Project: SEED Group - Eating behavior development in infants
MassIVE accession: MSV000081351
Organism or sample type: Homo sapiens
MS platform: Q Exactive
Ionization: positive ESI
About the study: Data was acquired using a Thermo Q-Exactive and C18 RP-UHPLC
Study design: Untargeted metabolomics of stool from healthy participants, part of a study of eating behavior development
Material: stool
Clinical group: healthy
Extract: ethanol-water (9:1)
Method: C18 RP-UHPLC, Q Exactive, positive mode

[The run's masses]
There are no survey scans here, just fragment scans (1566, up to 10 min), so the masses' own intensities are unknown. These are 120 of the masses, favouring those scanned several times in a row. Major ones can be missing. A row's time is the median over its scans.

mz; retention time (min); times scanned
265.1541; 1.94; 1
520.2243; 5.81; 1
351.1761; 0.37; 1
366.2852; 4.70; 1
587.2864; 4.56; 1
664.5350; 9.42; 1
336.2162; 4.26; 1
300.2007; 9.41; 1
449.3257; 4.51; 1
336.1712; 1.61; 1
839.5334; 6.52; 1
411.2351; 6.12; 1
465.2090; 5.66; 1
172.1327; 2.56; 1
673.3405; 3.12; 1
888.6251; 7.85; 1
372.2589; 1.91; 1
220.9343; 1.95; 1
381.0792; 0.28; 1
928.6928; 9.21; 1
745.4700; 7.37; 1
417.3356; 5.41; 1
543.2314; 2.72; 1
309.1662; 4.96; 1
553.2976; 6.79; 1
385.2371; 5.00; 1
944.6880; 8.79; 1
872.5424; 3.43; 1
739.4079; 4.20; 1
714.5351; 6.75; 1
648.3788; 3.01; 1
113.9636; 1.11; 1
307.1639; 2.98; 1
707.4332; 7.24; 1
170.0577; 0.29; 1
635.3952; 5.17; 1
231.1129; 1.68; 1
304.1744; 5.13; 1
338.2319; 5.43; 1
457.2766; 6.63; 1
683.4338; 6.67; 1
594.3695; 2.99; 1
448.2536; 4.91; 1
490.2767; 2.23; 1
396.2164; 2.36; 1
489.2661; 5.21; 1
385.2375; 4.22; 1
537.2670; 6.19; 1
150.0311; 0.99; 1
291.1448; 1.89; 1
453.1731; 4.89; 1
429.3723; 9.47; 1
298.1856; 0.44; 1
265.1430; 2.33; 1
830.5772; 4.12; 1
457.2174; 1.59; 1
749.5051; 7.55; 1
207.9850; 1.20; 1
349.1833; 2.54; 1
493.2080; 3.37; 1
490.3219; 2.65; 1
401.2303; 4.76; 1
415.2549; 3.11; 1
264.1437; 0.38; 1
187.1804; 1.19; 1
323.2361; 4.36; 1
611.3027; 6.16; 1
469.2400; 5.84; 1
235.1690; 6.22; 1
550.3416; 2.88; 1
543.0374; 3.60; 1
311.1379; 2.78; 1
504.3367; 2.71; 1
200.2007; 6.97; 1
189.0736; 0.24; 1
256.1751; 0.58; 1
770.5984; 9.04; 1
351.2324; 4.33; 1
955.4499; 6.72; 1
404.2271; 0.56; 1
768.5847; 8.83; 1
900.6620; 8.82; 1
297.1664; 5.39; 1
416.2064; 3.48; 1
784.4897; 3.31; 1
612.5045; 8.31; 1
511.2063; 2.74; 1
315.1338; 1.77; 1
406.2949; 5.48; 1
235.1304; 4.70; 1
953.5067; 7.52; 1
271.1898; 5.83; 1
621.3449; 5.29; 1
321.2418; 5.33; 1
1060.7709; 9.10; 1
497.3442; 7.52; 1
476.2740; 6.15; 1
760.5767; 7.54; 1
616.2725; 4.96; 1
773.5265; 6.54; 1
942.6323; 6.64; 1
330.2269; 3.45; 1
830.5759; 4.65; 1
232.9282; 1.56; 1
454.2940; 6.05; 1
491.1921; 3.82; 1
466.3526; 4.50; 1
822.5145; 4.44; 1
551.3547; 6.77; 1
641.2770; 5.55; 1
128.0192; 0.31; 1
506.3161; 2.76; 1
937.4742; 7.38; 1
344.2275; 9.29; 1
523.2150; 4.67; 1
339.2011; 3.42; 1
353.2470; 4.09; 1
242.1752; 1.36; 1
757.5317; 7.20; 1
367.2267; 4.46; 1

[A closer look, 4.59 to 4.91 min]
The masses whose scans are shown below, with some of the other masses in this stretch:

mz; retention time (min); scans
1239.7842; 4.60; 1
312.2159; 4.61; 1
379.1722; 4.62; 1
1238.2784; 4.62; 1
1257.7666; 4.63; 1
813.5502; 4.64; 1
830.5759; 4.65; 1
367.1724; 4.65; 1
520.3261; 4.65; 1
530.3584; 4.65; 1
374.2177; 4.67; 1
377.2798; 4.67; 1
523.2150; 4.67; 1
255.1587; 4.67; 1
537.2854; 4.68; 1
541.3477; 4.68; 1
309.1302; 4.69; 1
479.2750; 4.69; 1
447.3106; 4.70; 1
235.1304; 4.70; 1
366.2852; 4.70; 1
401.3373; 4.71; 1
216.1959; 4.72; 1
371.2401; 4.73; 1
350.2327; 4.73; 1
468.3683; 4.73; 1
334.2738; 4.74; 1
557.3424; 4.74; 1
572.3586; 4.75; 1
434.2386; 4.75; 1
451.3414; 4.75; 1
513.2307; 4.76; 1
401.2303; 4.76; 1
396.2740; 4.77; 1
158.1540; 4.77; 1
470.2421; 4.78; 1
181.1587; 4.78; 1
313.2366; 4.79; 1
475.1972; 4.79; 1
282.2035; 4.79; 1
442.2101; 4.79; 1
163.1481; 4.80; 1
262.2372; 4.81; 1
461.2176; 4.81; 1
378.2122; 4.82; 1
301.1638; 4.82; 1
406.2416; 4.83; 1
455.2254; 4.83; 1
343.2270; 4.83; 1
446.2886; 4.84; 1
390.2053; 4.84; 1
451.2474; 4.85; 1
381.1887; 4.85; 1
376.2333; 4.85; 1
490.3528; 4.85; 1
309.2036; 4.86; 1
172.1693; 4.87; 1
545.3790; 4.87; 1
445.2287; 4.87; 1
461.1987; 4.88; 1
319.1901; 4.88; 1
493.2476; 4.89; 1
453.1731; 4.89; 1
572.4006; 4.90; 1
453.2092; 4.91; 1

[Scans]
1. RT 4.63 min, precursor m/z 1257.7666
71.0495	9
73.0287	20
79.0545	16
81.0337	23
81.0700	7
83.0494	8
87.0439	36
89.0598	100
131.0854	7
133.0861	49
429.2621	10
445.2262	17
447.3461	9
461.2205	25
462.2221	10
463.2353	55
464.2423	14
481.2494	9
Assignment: Ion C66H113O22+, likely [2M+H]+ of C33H56O11; structure open. Confidence 0.89. Likely class: Steroids and steroid derivatives. This ion alone may not settle the call.
Peaks: 464.2423 C25H36O8+• | 447.3461 C28H47O4+ | 445.2262 C18H37O12+ | 429.2621 C26H37O5+ | 131.0854 C10H11+ | 89.0598 C4H9O2+ | 87.0439 C4H7O2+ | 83.0494 C5H7O+ | 81.0700 C6H9+ | 81.0337 C5H5O+ | 79.0545 C6H7+ | 73.0287 C3H5O2+ | 71.0495 C4H7O+

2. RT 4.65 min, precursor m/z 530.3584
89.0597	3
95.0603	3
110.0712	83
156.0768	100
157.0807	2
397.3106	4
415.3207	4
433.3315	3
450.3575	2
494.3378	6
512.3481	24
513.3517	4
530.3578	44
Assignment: [M+H]+, C30H47N3O5, CC(CCC(=O)NC(Cc1c[nH]cn1)C(=O)O)C1CCC2C3C(O)CC4CC(O)CCC4(C)C3CCC12C, His-CDCA [level 2] The isomer His-HDCA (CC(CCC(=O)NC(Cc1c[nH]cn1)C(=O)O)C1CCC2C3CC(O)C4CC(O)CCC4(C)C3CCC12C) fits about as well.
Peaks: 530.3578 precursor | 512.3481 C30H46N3O4+ (loss of H2O) | 494.3378 C30H44N3O3+ (loss of 2 H2O) | 156.0768 C6H10N3O2+ | 110.0712 C5H8N3+ | 95.0603 C5H7N2+

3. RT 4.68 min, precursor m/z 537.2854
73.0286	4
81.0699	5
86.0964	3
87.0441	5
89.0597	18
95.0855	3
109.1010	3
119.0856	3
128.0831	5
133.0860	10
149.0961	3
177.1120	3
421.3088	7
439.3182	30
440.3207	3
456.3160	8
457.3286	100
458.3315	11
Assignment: Ion C27H46NaO7S+, likely [M+Na]+ of C27H46O7S; structure open. Confidence 0.97. Likely class: Steroids and steroid derivatives.
Peaks: 457.3286 C27H46NaO4+ (loss of SO3) | 439.3182 C27H44NaO3+ (loss of H2O4S) | 87.0441 C4H7O2+ | 81.0699 C6H9+ | 73.0286 C3H5O2+

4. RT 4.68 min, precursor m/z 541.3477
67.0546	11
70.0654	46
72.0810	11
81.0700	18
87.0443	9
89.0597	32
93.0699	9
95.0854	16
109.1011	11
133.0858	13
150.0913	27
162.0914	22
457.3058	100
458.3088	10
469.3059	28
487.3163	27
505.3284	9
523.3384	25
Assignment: Best ion formula, uncertain: C28H49N2O8+. Confidence 0.59.
Peaks: 523.3384 C28H47N2O7+ (loss of H2O) | 505.3284 C28H45N2O6+ (loss of 2 H2O) | 487.3163 C28H43N2O5+ (loss of 3 H2O) | 469.3059 C28H41N2O4+ | 457.3058 C27H41N2O4+ | 162.0914 C10H12NO+ | 150.0913 C9H12NO+ | 109.1011 C8H13+ | 95.0854 C7H11+ | 93.0699 C7H9+ | 87.0443 C4H7O2+ | 81.0700 C6H9+ | 72.0810 C4H10N+ | 70.0654 C4H8N+ | 67.0546 C5H7+

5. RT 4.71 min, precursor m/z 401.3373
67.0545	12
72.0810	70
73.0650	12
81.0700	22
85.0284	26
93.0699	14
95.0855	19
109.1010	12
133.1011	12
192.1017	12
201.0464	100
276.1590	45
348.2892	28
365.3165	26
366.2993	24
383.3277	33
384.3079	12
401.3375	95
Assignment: Ion C22H45N2O4+, likely [M+H]+ of C22H44N2O4; structure open. This scan alone may not settle the call. Confidence 0.88.
Peaks: 401.3375 precursor | 383.3277 C22H43N2O3+ (loss of H2O) | 366.2993 C22H40NO3+ (loss of H2O + NH3) | 365.3165 C22H41N2O2+ (loss of 2 H2O) | 348.2892 C22H38NO2+ (loss of 2 H2O + NH3) | 192.1017 C11H14NO2+ | 109.1010 C8H13+ | 95.0855 C7H11+ | 93.0699 C7H9+ | 85.0284 C4H5O2+ | 81.0700 C6H9+ | 73.0650 C4H9O+ | 72.0810 C4H10N+ | 67.0545 C5H7+

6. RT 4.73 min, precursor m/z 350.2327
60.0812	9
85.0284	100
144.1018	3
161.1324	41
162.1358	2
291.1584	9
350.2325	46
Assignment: Composition C20H32NO4+; not identified further. Confidence 1.00. Likely class: Fatty Acyls.
Peaks: 350.2325 precursor | 291.1584 C17H23O4+ (loss of C3H9N) | 161.1324 C12H17+ (loss of C8H15NO4) | 85.0284 C4H5O2+ | 60.0812 C3H10N+

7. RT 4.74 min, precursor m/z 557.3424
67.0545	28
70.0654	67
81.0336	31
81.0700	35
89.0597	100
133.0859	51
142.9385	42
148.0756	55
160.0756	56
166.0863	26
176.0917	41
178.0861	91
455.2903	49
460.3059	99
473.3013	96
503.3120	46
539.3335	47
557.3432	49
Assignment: Composition C28H49N2O9+; not identified further. Confidence 0.91.
Peaks: 557.3432 precursor | 539.3335 C28H47N2O8+ (loss of H2O) | 503.3120 C28H43N2O6+ (loss of 3 H2O) | 473.3013 C27H41N2O5+ | 460.3059 C27H42NO5+ | 455.2903 C27H39N2O4+ | 178.0861 C10H12NO2+ | 176.0917 C7H14NO4+ | 166.0863 C9H12NO2+ | 160.0756 C10H10NO+ | 148.0756 C9H10NO+ | 89.0597 C4H9O2+ | 81.0700 C6H9+ | 81.0336 C5H5O+ | 70.0654 C4H8N+ | 67.0545 C5H7+

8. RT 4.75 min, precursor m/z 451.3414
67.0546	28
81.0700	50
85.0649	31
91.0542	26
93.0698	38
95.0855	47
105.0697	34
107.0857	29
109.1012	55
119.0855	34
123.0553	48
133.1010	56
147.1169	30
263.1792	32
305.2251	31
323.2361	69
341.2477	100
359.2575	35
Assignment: Best ion formula, uncertain: C27H47O5+. This scan alone may not settle the call. Confidence 0.88.
Peaks: 147.1169 C11H15+ | 119.0855 C9H11+ | 109.1012 C8H13+ | 107.0857 C8H11+ | 105.0697 C8H9+ | 95.0855 C7H11+ | 93.0698 C7H9+ | 91.0542 C7H7+ | 85.0649 C5H9O+ | 81.0700 C6H9+ | 67.0546 C5H7+

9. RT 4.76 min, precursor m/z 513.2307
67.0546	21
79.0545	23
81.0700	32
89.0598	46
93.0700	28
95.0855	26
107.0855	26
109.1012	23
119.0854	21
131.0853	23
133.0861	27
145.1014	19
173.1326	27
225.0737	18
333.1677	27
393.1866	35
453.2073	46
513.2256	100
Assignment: Neutral losses: C6H12O6 to 333.1677. Fragments with one fitting formula: 173.1326 C13H17+, 145.1014 C11H13+, 131.0853 C10H11+, 119.0854 C9H11+, 109.1012 C8H13+, 107.0855 C8H11+, 95.0855 C7H11+, 93.0700 C7H9+, 89.0598 C4H9O2+, 81.0700 C6H9+, 79.0545 C6H7+, 67.0546 C5H7+. Often a marker: 89.0598 (polyethylene glycol unit); isomers are possible. Ranked ion formulas (unconfirmed): C23H38NaO11+, score 0.37. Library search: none.

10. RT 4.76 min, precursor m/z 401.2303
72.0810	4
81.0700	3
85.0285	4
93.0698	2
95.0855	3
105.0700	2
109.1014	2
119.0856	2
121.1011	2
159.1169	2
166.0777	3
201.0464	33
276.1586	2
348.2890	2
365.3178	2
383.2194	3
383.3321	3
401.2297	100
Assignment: Best ion formula, uncertain: C22H34NaO5+. This ion alone may not settle the call.

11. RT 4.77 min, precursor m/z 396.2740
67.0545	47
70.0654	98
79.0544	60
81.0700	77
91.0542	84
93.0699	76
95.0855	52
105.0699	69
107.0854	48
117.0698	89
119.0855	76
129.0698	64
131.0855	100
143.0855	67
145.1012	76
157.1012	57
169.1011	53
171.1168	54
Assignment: Composition C22H38NO5+; not identified further. Confidence 1.00.
Peaks: 171.1168 C13H15+ | 169.1011 C13H13+ | 157.1012 C12H13+ | 145.1012 C11H13+ | 143.0855 C11H11+ | 131.0855 C10H11+ | 129.0698 C10H9+ | 119.0855 C9H11+ | 117.0698 C9H9+ | 107.0854 C8H11+ | 105.0699 C8H9+ | 95.0855 C7H11+ | 93.0699 C7H9+ | 91.0542 C7H7+ | 81.0700 C6H9+ | 79.0544 C6H7+ | 67.0545 C5H7+

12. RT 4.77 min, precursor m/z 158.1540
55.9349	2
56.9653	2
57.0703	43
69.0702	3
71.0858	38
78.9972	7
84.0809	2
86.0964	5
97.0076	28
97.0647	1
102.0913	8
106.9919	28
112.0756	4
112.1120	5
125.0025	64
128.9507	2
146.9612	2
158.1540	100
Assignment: Ion C9H20NO+, likely [M+H]+ of C9H19NO; structure open.

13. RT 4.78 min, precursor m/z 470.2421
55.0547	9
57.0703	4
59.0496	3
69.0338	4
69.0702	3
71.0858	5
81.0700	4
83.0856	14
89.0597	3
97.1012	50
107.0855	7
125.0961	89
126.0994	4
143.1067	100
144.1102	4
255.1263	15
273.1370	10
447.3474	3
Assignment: Ion C20H40NO9S+, likely [M+NH4]+ of C20H36O9S; structure open. Confidence 0.94. Likely class: Fatty Acyls.
Peaks: 255.1263 C10H23O5S+ | 143.1067 C8H15O2+ | 125.0961 C8H13O+ | 107.0855 C8H11+ | 97.1012 C7H13+ | 83.0856 C6H11+ | 81.0700 C6H9+ | 71.0858 C5H11+ | 69.0338 C4H5O+ | 57.0703 C4H9+ | 55.0547 C4H7+

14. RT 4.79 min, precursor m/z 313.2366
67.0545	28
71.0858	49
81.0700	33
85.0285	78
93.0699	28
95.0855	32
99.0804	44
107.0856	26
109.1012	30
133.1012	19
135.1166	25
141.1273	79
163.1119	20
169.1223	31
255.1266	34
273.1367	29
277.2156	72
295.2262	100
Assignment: Composition C18H33O4+; not identified further. Confidence 1.00.
Peaks: 295.2262 C18H31O3+ (loss of H2O) | 277.2156 C18H29O2+ (loss of 2 H2O) | 169.1223 C10H17O2+ (loss of C8H16O2) | 163.1119 C11H15O+ | 141.1273 C9H17O+ (loss of C9H16O3) | 135.1166 C10H15+ (loss of C8H18O4) | 109.1012 C8H13+ | 107.0856 C8H11+ | 99.0804 C6H11O+ | 95.0855 C7H11+ | 93.0699 C7H9+ | 85.0285 C4H5O2+ | 81.0700 C6H9+ | 71.0858 C5H11+ | 67.0545 C5H7+

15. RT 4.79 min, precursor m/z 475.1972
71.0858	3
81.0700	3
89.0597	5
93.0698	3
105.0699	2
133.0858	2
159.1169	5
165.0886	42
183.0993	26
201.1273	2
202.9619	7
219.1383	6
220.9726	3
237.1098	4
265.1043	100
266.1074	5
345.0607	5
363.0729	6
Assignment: Appears at about the same time as scan 13, and together they fit one molecule, C20H36O9S, as [M+NH4]+ there and [M+Na]+ here. The ion is then C20H36NaO9S+.
Peaks: 363.0729 C12H20NaO9S+ (loss of C8H16) | 345.0607 C12H18NaO8S+ (loss of C8H18O) | 265.1043 C12H18NaO5+ | 219.1383 C14H19O2+ | 202.9619 C4H4NaO6S+ | 183.0993 C8H16NaO3+ | 165.0886 C8H14NaO2+ | 159.1169 C12H15+ | 89.0597 C4H9O2+

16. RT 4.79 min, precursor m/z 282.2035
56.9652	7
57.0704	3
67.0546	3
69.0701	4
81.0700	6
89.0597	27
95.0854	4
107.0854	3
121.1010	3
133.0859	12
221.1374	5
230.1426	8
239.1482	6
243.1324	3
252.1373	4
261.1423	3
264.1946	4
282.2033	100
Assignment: Fragments with one fitting formula: 89.0597 C4H9O2+, 81.0700 C6H9+, 69.0701 C5H9+, 67.0546 C5H7+, 57.0704 C4H9+. Often a marker: 89.0597 (polyethylene glycol unit); isomers are possible. No confident formula. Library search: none.

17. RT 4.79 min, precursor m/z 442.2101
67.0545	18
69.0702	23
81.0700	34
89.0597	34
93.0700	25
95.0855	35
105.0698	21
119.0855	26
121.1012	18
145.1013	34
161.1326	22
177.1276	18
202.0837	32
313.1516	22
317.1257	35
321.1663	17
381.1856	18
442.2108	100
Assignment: Ion C25H29N3NaO3+, likely [M+Na]+ of C25H29N3O3; structure open. This scan alone may not settle the call. Confidence 0.71.
Peaks: 442.2108 precursor | 317.1257 C18H18N2NaO2+ (loss of C7H11NO) | 313.1516 C16H22N2NaO3+ (loss of C9H7N) | 202.0837 C10H13NNaO2+ | 177.1276 C12H17O+ | 161.1326 C12H17+ | 145.1013 C11H13+ | 121.1012 C9H13+ | 119.0855 C9H11+ | 105.0698 C8H9+ | 95.0855 C7H11+ | 93.0700 C7H9+ | 81.0700 C6H9+ | 69.0702 C5H9+ | 67.0545 C5H7+

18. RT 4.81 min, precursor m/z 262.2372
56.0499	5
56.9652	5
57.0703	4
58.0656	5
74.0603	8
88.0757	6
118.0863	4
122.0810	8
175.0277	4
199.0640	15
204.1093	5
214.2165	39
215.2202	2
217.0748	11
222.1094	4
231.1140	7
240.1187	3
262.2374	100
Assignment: Best ion formula, uncertain: C14H32NO3+. Confidence 0.70.
Structure candidates for C14H32NO3 [M]+, most likely first: CCCCCCCCCC[N+](CO)(CO)CCO (in silico) (11%) | CCCCCCCCCC[N+](O)(CCO)CCO (in silico) (6%) | other (83%)
Peaks: 262.2374 precursor | 214.2165 C13H28NO+ (loss of CH4O2) | 122.0810 C4H12NO3+ (loss of C10H20) | 118.0863 C5H12NO2+ (loss of C9H20O) | 88.0757 C4H10NO+ (loss of C10H22O2) | 74.0603 C3H8NO+ (loss of C11H24O2) | 58.0656 C3H8N+ | 57.0703 C4H9+ | 56.0499 C3H6N+

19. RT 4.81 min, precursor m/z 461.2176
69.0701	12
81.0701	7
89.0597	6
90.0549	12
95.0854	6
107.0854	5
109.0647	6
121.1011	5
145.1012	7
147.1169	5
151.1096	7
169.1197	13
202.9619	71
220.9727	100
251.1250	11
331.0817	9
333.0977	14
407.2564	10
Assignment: Fragments with one fitting formula: 147.1169 C11H15+, 145.1012 C11H13+, 121.1011 C9H13+, 109.0647 C7H9O+, 107.0854 C8H11+, 95.0854 C7H11+, 90.0549 C3H8NO2+, 89.0597 C4H9O2+, 81.0701 C6H9+, 69.0701 C5H9+. No confident formula. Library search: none.

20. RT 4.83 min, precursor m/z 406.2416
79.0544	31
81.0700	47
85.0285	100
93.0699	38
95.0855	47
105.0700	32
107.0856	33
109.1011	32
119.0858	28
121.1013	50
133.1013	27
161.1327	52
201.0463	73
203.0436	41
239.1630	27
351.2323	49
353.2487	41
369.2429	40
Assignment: Best ion formula, uncertain: C19H36NO8+. This scan alone may not settle the call. Confidence 0.86.
Peaks: 239.1630 C14H23O3+ (loss of C5H13NO5) | 161.1327 C12H17+ | 121.1013 C9H13+ | 119.0858 C9H11+ | 109.1011 C8H13+ | 107.0856 C8H11+ | 105.0700 C8H9+ | 95.0855 C7H11+ | 93.0699 C7H9+ | 85.0285 C4H5O2+ | 81.0700 C6H9+ | 79.0544 C6H7+

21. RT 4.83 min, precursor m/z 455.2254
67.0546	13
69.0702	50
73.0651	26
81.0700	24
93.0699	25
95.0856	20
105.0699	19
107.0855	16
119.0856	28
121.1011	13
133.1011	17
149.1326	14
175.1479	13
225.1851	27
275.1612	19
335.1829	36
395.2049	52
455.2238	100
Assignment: Ion C21H36NaO9+, likely [M+Na]+ of C21H36O9; structure open. Confidence 0.73.
Peaks: 455.2238 precursor | 395.2049 C19H32NaO7+ (loss of C2H4O2) | 335.1829 C17H28NaO5+ (loss of C4H8O4) | 275.1612 C15H24NaO3+ (loss of C6H12O6) | 225.1851 C14H25O2+ | 175.1479 C13H19+ | 149.1326 C11H17+ | 121.1011 C9H13+ | 119.0856 C9H11+ | 107.0855 C8H11+ | 105.0699 C8H9+ | 95.0856 C7H11+ | 93.0699 C7H9+ | 81.0700 C6H9+ | 73.0651 C4H9O+ | 69.0702 C5H9+ | 67.0546 C5H7+

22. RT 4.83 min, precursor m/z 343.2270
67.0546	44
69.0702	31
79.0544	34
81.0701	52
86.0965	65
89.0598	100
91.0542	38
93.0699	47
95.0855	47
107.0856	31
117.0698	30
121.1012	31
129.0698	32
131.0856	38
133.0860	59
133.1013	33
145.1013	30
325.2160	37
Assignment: Neutral losses: H2O to 325.2160. Fragments with one fitting formula: 145.1013 C11H13+, 131.0856 C10H11+, 129.0698 C10H9+, 121.1012 C9H13+, 117.0698 C9H9+, 107.0856 C8H11+, 95.0855 C7H11+, 93.0699 C7H9+, 91.0542 C7H7+, 89.0598 C4H9O2+, 86.0965 C5H12N+, 81.0701 C6H9+, 79.0544 C6H7+, 69.0702 C5H9+, 67.0546 C5H7+. Often a marker: 91.0542 (benzyl or tropylium), 89.0598 (polyethylene glycol unit), 86.0965 (leucine or isoleucine immonium); isomers are possible. No confident formula. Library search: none.

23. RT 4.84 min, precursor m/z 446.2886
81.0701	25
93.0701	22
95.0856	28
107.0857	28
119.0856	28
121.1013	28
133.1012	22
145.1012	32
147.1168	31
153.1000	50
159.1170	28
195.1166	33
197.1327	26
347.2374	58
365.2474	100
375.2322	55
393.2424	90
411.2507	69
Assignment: Ion C26H40NO5+, likely [M+NH4]+ of C26H36O5; structure open. Confidence 0.80.
Peaks: 393.2424 C26H33O3+ (loss of 2 H2O + NH3) | 375.2322 C26H31O2+ | 365.2474 C25H33O2+ | 347.2374 C25H31O+ | 197.1327 C15H17+ | 195.1166 C15H15+ | 159.1170 C12H15+ | 147.1168 C11H15+ | 145.1012 C11H13+ | 121.1013 C9H13+ | 119.0856 C9H11+ | 107.0857 C8H11+ | 95.0856 C7H11+ | 93.0701 C7H9+ | 81.0701 C6H9+

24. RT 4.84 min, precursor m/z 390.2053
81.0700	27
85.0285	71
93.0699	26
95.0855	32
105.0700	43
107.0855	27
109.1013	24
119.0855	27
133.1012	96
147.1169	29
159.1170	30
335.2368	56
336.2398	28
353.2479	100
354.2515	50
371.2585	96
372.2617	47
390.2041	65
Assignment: Fragments with one fitting formula: 159.1170 C12H15+, 147.1169 C11H15+, 119.0855 C9H11+, 109.1013 C8H13+, 107.0855 C8H11+, 105.0700 C8H9+, 95.0855 C7H11+, 93.0699 C7H9+, 85.0285 C4H5O2+, 81.0700 C6H9+. No confident formula. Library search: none.

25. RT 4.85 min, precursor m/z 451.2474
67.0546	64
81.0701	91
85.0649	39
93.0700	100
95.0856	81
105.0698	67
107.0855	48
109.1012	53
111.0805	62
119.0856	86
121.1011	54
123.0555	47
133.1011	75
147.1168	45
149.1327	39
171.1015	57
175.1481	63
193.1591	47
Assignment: Fragments with one fitting formula: 171.1015 C9H15O3+, 149.1327 C11H17+, 147.1168 C11H15+, 123.0555 C6H7N2O+, 121.1011 C9H13+, 119.0856 C9H11+, 111.0805 C7H11O+, 109.1012 C8H13+, 107.0855 C8H11+, 105.0698 C8H9+, 95.0856 C7H11+, 93.0700 C7H9+, 85.0649 C5H9O+, 81.0701 C6H9+, 67.0546 C5H7+. No confident formula. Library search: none.

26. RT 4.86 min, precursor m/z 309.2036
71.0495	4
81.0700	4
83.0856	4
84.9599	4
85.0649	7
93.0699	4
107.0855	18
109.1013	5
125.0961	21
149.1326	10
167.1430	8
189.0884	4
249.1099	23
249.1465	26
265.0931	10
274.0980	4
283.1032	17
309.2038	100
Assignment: Best ion formula, uncertain: C16H30NaO4+. Confidence 0.50.
Peaks: 309.2038 precursor | 249.1465 C13H22NaO3+ (loss of C3H8O) | 167.1430 C11H19O+ (loss of C5H11NaO3) | 149.1326 C11H17+ | 125.0961 C8H13O+ (loss of C8H17NaO3) | 109.1013 C8H13+ | 107.0855 C8H11+ | 93.0699 C7H9+ | 85.0649 C5H9O+ | 83.0856 C6H11+ | 81.0700 C6H9+ | 71.0495 C4H7O+

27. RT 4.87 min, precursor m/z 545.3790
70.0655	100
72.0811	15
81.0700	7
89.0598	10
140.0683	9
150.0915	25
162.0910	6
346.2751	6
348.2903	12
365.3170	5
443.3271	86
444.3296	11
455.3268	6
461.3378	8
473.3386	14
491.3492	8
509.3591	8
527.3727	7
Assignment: Ion C28H53N2O8+, likely [M+H]+ of C28H52N2O8; structure open. Confidence 0.83.
Peaks: 509.3591 C28H49N2O6+ (loss of 2 H2O) | 491.3492 C28H47N2O5+ (loss of 3 H2O) | 473.3386 C28H45N2O4+ | 461.3378 C27H45N2O4+ | 455.3268 C28H43N2O3+ | 443.3271 C27H43N2O3+ | 365.3170 C22H41N2O2+ (loss of C6H12O6) | 348.2903 C22H38NO2+ (loss of C6H15NO6) | 162.0910 C10H12NO+ | 150.0915 C9H12NO+ | 81.0700 C6H9+ | 72.0811 C4H10N+ | 70.0655 C4H8N+

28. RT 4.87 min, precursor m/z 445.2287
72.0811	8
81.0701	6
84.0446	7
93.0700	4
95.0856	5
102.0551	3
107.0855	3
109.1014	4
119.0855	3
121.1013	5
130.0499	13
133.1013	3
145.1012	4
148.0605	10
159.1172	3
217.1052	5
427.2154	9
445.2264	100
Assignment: Fragments with one fitting formula: 159.1172 C12H15+, 148.0605 C5H10NO4+, 145.1012 C11H13+, 130.0499 C5H8NO3+, 121.1013 C9H13+, 119.0855 C9H11+, 109.1014 C8H13+, 107.0855 C8H11+, 102.0551 C4H8NO2+, 95.0856 C7H11+, 93.0700 C7H9+, 84.0446 C4H6NO+, 81.0701 C6H9+, 72.0811 C4H10N+. Often a marker: 84.0446 (glutamate or glutamine fragment); isomers are possible. No confident formula. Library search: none.

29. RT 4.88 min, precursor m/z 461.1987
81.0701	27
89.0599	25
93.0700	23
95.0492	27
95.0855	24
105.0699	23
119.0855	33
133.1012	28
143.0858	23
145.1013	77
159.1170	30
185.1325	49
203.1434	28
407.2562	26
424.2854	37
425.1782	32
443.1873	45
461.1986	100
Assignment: Neutral losses: H2O to 443.1873, 2 H2O to 425.1782. Fragments with one fitting formula: 159.1170 C12H15+, 145.1013 C11H13+, 143.0858 C11H11+, 119.0855 C9H11+, 105.0699 C8H9+, 95.0855 C7H11+, 95.0492 C6H7O+, 93.0700 C7H9+, 89.0599 C4H9O2+, 81.0701 C6H9+. Often a marker: 89.0599 (polyethylene glycol unit); isomers are possible. Ranked ion formulas (unconfirmed): C16H33N2O13+, score 0.13. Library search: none.

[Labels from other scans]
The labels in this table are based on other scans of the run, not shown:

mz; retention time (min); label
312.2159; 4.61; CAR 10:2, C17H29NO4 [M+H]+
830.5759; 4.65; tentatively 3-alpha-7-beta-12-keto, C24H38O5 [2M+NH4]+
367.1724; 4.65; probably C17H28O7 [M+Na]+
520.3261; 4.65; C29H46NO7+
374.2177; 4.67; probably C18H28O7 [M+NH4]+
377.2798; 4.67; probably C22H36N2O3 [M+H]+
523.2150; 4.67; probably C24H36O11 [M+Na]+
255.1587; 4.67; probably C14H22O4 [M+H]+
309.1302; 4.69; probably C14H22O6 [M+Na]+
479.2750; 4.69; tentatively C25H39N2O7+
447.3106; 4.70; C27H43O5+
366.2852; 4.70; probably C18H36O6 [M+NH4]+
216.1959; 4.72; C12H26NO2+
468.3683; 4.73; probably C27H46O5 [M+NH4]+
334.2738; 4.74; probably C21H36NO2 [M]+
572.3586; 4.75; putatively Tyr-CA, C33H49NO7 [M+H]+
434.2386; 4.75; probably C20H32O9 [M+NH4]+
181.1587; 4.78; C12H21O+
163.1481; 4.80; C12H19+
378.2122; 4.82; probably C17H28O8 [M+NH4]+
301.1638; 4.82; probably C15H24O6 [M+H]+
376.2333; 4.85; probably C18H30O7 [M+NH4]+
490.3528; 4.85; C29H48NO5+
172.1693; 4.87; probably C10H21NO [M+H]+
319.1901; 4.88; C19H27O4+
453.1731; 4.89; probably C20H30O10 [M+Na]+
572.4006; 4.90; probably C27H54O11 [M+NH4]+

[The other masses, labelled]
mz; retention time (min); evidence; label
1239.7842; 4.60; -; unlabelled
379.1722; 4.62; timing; probably [M+Na]+ of the molecule that gives 374.2177 (C18H28O7)
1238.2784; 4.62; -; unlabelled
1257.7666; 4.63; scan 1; probably C33H56O11 [2M+H]+
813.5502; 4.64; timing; probably [2M+H]+ of the molecule that gives 830.5759 (tentatively 3-alpha-7-beta-12-keto)
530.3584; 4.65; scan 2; putatively His-CDCA or an isomer, C30H47N3O5 [M+H]+
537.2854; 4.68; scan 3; probably C27H46O7S [M+Na]+
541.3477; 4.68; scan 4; tentatively C28H49N2O8+
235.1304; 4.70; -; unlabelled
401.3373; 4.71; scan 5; probably C22H44N2O4 [M+H]+
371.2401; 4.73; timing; probably [M+Na]+ of the molecule that gives 366.2852 (C18H36O6)
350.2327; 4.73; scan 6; C20H32NO4+
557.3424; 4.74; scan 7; C28H49N2O9+
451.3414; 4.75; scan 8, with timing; probably [M+H]+ of the molecule that gives 468.3683 (C27H46O5)
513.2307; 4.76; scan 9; unlabelled
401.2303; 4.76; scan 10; tentatively C22H34NaO5+
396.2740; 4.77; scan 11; C22H38NO5+
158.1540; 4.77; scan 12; probably C9H19NO [M+H]+
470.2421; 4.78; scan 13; probably C20H36O9S [M+NH4]+
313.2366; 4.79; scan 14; C18H33O4+
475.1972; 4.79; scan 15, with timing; probably [M+Na]+ of the molecule that gives 470.2421 (C20H36O9S)
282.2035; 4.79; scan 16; unlabelled
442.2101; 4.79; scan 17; probably C25H29N3O3 [M+Na]+
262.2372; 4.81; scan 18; tentatively C14H32NO3+
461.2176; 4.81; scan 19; unlabelled
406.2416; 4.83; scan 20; tentatively C19H36NO8+
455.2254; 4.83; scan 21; probably C21H36O9 [M+Na]+
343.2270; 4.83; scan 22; unlabelled
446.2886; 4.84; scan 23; probably C26H36O5 [M+NH4]+
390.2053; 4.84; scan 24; unlabelled
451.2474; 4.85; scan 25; unlabelled
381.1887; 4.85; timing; probably [M+Na]+ of the molecule that gives 376.2333 (C18H30O7)
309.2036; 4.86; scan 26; tentatively C16H30NaO4+
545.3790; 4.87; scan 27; probably C28H52N2O8 [M+H]+
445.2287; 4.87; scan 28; unlabelled
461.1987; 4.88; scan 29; unlabelled
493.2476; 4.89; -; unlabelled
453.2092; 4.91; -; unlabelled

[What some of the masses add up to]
- At 4.65 min, 2 masses probably come from one molecule, tentatively 3-alpha-7-beta-12-keto (C24H38O5): 830.5759 [2M+NH4]+ and 813.5502 [2M+H]+.
- At 4.67 min, 2 masses probably come from one molecule, C18H28O7: 374.2177 [M+NH4]+ and 379.1722 [M+Na]+.
- At 4.70 min, 2 masses probably come from one molecule, C18H36O6: 366.2852 [M+NH4]+ and 371.2401 [M+Na]+.
- At 4.73 min, 2 masses probably come from one molecule, C27H46O5: 468.3683 [M+NH4]+ and 451.3414 [M+H]+.
- At 4.78 min, 2 masses probably come from one molecule, C20H36O9S: 470.2421 [M+NH4]+ and 475.1972 [M+Na]+.
- At 4.85 min, 2 masses probably come from one molecule, C18H30O7: 376.2333 [M+NH4]+ and 381.1887 [M+Na]+.